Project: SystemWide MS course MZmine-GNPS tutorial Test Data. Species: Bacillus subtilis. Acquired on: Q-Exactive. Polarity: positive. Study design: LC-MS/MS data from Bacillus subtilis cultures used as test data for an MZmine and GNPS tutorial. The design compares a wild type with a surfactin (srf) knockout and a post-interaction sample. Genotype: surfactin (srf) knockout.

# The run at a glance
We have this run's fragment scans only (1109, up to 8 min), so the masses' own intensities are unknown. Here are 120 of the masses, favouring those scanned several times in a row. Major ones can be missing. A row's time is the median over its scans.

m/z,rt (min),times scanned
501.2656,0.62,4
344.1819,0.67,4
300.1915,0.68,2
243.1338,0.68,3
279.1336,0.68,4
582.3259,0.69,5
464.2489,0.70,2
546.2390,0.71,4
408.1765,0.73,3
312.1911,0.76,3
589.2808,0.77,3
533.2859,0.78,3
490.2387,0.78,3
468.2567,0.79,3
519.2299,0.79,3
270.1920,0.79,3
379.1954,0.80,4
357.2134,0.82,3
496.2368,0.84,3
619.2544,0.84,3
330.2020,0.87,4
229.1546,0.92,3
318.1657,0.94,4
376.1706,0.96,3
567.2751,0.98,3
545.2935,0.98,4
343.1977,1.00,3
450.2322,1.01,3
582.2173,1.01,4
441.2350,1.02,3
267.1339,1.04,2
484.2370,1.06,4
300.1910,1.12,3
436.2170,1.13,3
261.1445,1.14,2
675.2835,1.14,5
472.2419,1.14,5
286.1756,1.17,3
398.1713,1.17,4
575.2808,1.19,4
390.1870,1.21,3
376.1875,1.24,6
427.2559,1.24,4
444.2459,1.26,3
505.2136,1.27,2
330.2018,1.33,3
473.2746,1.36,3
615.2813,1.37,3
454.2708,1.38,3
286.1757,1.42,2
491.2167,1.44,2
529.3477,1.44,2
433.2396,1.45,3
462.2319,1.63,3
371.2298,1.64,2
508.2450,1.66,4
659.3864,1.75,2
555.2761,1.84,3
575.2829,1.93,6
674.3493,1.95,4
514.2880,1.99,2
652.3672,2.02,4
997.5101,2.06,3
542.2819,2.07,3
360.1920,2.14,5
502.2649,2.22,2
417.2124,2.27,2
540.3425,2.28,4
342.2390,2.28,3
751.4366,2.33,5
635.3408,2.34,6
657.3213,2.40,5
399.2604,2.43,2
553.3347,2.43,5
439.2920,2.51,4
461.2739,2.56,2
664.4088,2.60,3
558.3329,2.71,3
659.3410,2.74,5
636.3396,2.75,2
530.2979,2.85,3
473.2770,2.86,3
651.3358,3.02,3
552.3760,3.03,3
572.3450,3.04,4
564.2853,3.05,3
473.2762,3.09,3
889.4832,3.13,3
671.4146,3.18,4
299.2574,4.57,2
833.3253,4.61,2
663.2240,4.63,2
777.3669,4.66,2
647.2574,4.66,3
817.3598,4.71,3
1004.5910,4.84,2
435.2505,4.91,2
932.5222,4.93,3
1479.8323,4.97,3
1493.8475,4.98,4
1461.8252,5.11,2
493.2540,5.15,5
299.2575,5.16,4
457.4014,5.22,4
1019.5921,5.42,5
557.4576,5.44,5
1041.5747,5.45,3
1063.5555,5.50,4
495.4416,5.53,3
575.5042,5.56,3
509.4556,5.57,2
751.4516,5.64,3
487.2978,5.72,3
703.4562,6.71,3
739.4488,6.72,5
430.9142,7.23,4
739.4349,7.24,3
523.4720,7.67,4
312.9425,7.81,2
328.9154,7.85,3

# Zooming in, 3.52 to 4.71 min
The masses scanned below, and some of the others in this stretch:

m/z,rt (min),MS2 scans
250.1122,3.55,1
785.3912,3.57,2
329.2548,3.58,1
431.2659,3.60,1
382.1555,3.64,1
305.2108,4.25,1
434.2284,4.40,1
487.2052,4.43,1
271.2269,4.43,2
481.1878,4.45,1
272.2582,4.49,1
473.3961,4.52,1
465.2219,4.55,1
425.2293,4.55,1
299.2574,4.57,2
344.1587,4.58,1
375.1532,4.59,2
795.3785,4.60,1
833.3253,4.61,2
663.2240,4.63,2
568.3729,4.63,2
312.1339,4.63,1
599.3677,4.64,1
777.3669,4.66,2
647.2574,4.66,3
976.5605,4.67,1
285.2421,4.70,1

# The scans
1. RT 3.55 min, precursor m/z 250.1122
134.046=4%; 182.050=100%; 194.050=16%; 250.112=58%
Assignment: Mass differences fit C4H8 to 194.050, C5H8 to 182.050. [M+H]+ of C11H15N5S; best candidate, uncertain: N-(3-methylbut-2-enyl)-2-methylsulfanyl-7H-purin-6-amine, CSc1nc(NCC=C(C)C)c2[nH]cnc2n1. Estimated probability 0.61.
Structure candidates for C11H15N5S [M+H]+, most likely first:
  N-(3-methylbut-2-enyl)-2-methylsulfanyl-7H-purin-6-amine, CSc1nc(NCC=C(C)C)c2[nH]cnc2n1 (61%)
  none of these (39%)

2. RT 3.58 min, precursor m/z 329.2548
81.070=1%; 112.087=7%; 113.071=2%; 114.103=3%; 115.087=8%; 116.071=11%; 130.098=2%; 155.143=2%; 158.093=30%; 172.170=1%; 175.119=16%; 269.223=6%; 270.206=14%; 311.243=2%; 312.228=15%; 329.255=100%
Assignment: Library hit: C10:0 N-Acyl Arginine; C16H32N4O3; [M+H]+; CCCCCCCCCC(=O)NC(CCCN=C(N)N)C(=O)O.

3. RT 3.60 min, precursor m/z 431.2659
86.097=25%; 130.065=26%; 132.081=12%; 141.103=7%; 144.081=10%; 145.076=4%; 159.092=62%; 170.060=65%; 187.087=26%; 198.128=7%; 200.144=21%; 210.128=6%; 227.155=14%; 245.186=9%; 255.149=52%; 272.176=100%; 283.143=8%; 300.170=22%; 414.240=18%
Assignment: Mass differences fit NH3 to 414.240. Tentatively CCC(C)C(NC(=O)C(N)Cc1c[nH]c2ccccc12)C(=O)NC(CC(C)C)C(=O)O or a related isomer (C23H34N4O4, [M+H]+). Estimated probability 0.53.
Structure candidates for C23H34N4O4 [M+H]+, most likely first:
  CCC(C)C(NC(=O)C(N)Cc1c[nH]c2ccccc12)C(=O)NC(CC(C)C)C(=O)O (13%)
  CCC(C)C(NC(=O)C(CC(C)C)NC(=O)C(N)Cc1c[nH]c2ccccc12)C(=O)O (11%)
  CCC(C)C(NC(=O)C(NC(=O)C(N)Cc1c[nH]c2ccccc12)C(C)CC)C(=O)O (9%)
  CC(C)CC(NC(=O)C(CC(C)C)NC(=O)C(N)Cc1c[nH]c2ccccc12)C(=O)O (9%)
  none of these (58%)

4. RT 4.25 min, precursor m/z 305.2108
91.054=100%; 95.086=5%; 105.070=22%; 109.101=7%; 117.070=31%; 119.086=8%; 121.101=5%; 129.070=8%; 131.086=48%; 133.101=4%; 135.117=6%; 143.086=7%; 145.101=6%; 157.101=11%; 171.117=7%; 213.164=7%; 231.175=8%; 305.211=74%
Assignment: Ion formula C19H29O3+; adduct and structure open. Estimated probability 1.00.

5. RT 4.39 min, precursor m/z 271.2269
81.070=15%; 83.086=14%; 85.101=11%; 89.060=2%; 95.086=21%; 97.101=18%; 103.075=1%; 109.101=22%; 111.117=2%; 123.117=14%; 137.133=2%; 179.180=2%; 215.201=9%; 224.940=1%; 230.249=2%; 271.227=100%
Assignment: A weak lead: MG 13:0, C16H32O4, [M+H-H2O]+. Estimated probability 0.56.

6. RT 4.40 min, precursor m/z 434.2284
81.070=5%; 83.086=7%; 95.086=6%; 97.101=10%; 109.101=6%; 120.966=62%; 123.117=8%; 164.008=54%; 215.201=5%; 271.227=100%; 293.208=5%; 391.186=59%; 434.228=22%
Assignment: [M+Na]+ of LPE 13:0, C18H38NO7P. Estimated probability 0.94.

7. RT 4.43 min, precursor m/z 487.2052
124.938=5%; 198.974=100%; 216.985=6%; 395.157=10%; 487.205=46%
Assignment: Candidate ion formulas, none certain: C23H32N2NaO8+ 0.20. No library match.

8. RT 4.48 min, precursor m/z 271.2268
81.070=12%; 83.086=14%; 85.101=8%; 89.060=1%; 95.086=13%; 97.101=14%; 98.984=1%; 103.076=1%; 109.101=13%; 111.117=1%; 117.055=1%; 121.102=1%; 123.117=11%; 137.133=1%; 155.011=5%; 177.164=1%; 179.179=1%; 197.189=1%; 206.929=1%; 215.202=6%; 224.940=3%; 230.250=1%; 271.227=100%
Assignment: A weak lead: MG 13:0, C16H32O4, [M+H-H2O]+. Estimated probability 0.55.

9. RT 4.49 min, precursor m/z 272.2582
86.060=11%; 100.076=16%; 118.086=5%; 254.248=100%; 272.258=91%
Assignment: Likely formula C16H33NO2 ([M+H]+, ion C16H34NO2+). Estimated probability 0.81.
Structure candidates for C16H33NO2 [M+H]+, most likely first:
  CCCCCCCCCCCCN1CCOC(O)C1 (in silico) (11%)
  none of these (89%)

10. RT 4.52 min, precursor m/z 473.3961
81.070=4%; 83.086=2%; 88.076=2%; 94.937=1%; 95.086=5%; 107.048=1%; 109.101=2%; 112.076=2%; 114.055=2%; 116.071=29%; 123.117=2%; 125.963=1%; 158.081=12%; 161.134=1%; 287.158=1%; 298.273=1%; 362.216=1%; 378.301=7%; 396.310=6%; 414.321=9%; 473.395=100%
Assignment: Mass differences fit C3H9N to 414.321. Ion formula probably C26H53N2O5+. Estimated probability 0.69.

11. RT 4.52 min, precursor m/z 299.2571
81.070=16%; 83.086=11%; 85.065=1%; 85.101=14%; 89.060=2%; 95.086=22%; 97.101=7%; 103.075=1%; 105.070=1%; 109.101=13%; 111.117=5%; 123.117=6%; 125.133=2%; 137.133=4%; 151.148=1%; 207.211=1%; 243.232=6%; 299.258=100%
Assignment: A weak lead: MG 15:0, C18H36O4, [M+H-H2O]+. Estimated probability 0.63.

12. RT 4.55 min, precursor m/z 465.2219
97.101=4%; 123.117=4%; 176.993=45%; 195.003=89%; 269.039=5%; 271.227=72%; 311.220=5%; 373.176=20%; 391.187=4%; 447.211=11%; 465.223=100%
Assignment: Mass differences fit H2O to 447.211. Likely formula C19H39O9P ([M+Na]+, ion C19H39NaO9P+). Estimated probability 0.99. Class: Glycerophospholipids.

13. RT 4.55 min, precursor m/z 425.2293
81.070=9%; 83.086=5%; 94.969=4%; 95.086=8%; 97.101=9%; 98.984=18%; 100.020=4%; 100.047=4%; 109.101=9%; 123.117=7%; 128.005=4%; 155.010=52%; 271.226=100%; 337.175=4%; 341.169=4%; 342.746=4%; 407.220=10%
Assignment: Ion formula probably C19H38O8P+. Estimated probability 0.87. Class: Glycerophospholipids.

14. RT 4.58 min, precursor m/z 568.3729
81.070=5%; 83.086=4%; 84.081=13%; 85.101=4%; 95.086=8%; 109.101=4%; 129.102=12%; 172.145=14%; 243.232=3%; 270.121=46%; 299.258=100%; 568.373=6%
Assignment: Fragments with one fitting formula: 129.102 C6H13N2O+, 95.086 C7H11+, 84.081 C5H10N+. No confident formula. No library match.

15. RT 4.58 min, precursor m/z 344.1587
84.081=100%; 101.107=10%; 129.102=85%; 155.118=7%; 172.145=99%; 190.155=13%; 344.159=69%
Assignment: Fragments with one fitting formula: 155.118 C8H15N2O+, 129.102 C6H13N2O+, 101.107 C5H13N2+, 84.081 C5H10N+. Commonly read as 84.081 (lysine or pipecolate immonium), though other structures fit. Candidate ion formulas, none certain: C16H21F3N3O2+ 0.60; C18H22N3O4+ 0.30; C16H23N3NaO4+ 0.08. The first would be C16H20F3N3O2 as [M+H]+. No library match.

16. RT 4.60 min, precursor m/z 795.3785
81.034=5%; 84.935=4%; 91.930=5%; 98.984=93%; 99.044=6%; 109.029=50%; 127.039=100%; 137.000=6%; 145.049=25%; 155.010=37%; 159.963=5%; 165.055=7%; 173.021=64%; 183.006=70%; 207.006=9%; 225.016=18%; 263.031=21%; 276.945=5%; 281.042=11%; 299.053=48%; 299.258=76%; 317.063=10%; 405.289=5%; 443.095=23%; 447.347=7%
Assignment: Ion formula probably C33H64O19P+. Estimated probability 0.54.

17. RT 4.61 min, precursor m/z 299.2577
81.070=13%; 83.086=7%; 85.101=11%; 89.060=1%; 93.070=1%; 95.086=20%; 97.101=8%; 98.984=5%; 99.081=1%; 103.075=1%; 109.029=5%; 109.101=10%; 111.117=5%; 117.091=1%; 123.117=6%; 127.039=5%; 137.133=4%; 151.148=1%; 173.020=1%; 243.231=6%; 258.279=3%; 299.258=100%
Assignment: A weak lead: MG 15:0, C18H36O4, [M+H-H2O]+. Estimated probability 0.61.

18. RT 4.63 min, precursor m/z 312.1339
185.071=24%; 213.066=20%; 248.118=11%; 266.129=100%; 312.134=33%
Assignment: Likely formula C17H17N3O3 ([M+H]+, ion C17H18N3O3+). Estimated probability 1.00.
Structure candidates for C17H17N3O3 [M+H]+, most likely first:
  CC(C)C(NC(=O)c1cc2c(cn1)[nH]c1ccccc12)C(=O)O (31%)
  CC(C)C(NC(=O)c1nccc2c1[nH]c1ccccc12)C(=O)O (in silico) (9%)
  none of these (60%)

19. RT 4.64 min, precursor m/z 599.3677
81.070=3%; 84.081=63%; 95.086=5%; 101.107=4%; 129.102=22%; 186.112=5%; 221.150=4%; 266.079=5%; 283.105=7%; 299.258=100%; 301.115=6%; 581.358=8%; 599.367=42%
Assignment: Fragments with one fitting formula: 129.102 C6H13N2O+, 84.081 C5H10N+. Commonly read as 84.081 (lysine or pipecolate immonium), though other structures fit. Candidate ion formulas, none certain: C34H51N2O7+ 0.54; C29H51N4O9+ 0.31; C32H52N2NaO7+ 0.09. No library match.

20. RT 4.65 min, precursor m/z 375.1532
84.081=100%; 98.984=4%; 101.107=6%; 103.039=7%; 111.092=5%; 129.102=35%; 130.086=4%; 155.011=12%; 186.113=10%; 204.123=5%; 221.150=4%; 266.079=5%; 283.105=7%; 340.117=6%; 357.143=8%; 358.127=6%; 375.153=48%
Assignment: Fragments with one fitting formula: 129.102 C6H13N2O+, 111.092 C6H11N2+, 103.039 C4H7O3+, 101.107 C5H13N2+, 84.081 C5H10N+. Commonly read as 84.081 (lysine or pipecolate immonium), though other structures fit. Candidate ion formulas, none certain: C17H24N2NaO6+ 0.56. The first would be C17H24N2O6 as [M+Na]+. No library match.

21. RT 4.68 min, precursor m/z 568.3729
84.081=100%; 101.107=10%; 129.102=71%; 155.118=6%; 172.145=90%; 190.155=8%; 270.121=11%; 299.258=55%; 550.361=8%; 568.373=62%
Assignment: Fragments with one fitting formula: 155.118 C8H15N2O+, 101.107 C5H13N2+, 84.081 C5H10N+. Commonly read as 84.081 (lysine or pipecolate immonium), though other structures fit. Candidate ion formulas, none certain: C28H50N5O7+ 0.28. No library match.

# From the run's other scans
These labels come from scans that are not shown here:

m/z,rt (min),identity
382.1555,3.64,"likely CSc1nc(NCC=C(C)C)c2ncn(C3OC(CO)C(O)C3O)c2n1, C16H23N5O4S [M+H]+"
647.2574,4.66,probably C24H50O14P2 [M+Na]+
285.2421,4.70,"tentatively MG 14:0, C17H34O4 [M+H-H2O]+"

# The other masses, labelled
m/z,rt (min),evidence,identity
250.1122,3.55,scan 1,"tentatively N-(3-methylbut-2-enyl)-2-methylsulfanyl-7H-purin-6-amine, C11H15N5S [M+H]+"
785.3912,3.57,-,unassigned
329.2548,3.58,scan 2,"putatively C10:0 N-Acyl Arginine, C16H32N4O3 [M+H]+"
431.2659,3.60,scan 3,"tentatively CCC(C)C(NC(=O)C(N)Cc1c[nH]c2ccccc12)C(=O)NC(CC(C)C)C(=O)O or an isomer, C23H34N4O4 [M+H]+"
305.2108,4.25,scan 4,C19H29O3+
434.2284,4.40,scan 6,"LPE 13:0, C18H38NO7P [M+Na]+"
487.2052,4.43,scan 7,unassigned
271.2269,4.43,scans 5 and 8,"tentatively MG 13:0, C16H32O4 [M+H-H2O]+, often an added standard"
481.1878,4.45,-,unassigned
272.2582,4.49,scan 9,probably C16H33NO2 [M+H]+
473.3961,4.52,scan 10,tentatively C26H53N2O5+
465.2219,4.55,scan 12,probably C19H39O9P [M+Na]+
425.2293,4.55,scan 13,tentatively C19H38O8P+
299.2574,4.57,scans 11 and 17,"tentatively MG 15:0, C18H36O4 [M+H-H2O]+"
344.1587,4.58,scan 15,unassigned
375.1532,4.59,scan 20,unassigned
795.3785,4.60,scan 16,tentatively C33H64O19P+
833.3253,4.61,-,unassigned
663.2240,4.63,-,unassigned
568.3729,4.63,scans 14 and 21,unassigned
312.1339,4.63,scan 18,probably C17H17N3O3 [M+H]+
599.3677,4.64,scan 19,unassigned
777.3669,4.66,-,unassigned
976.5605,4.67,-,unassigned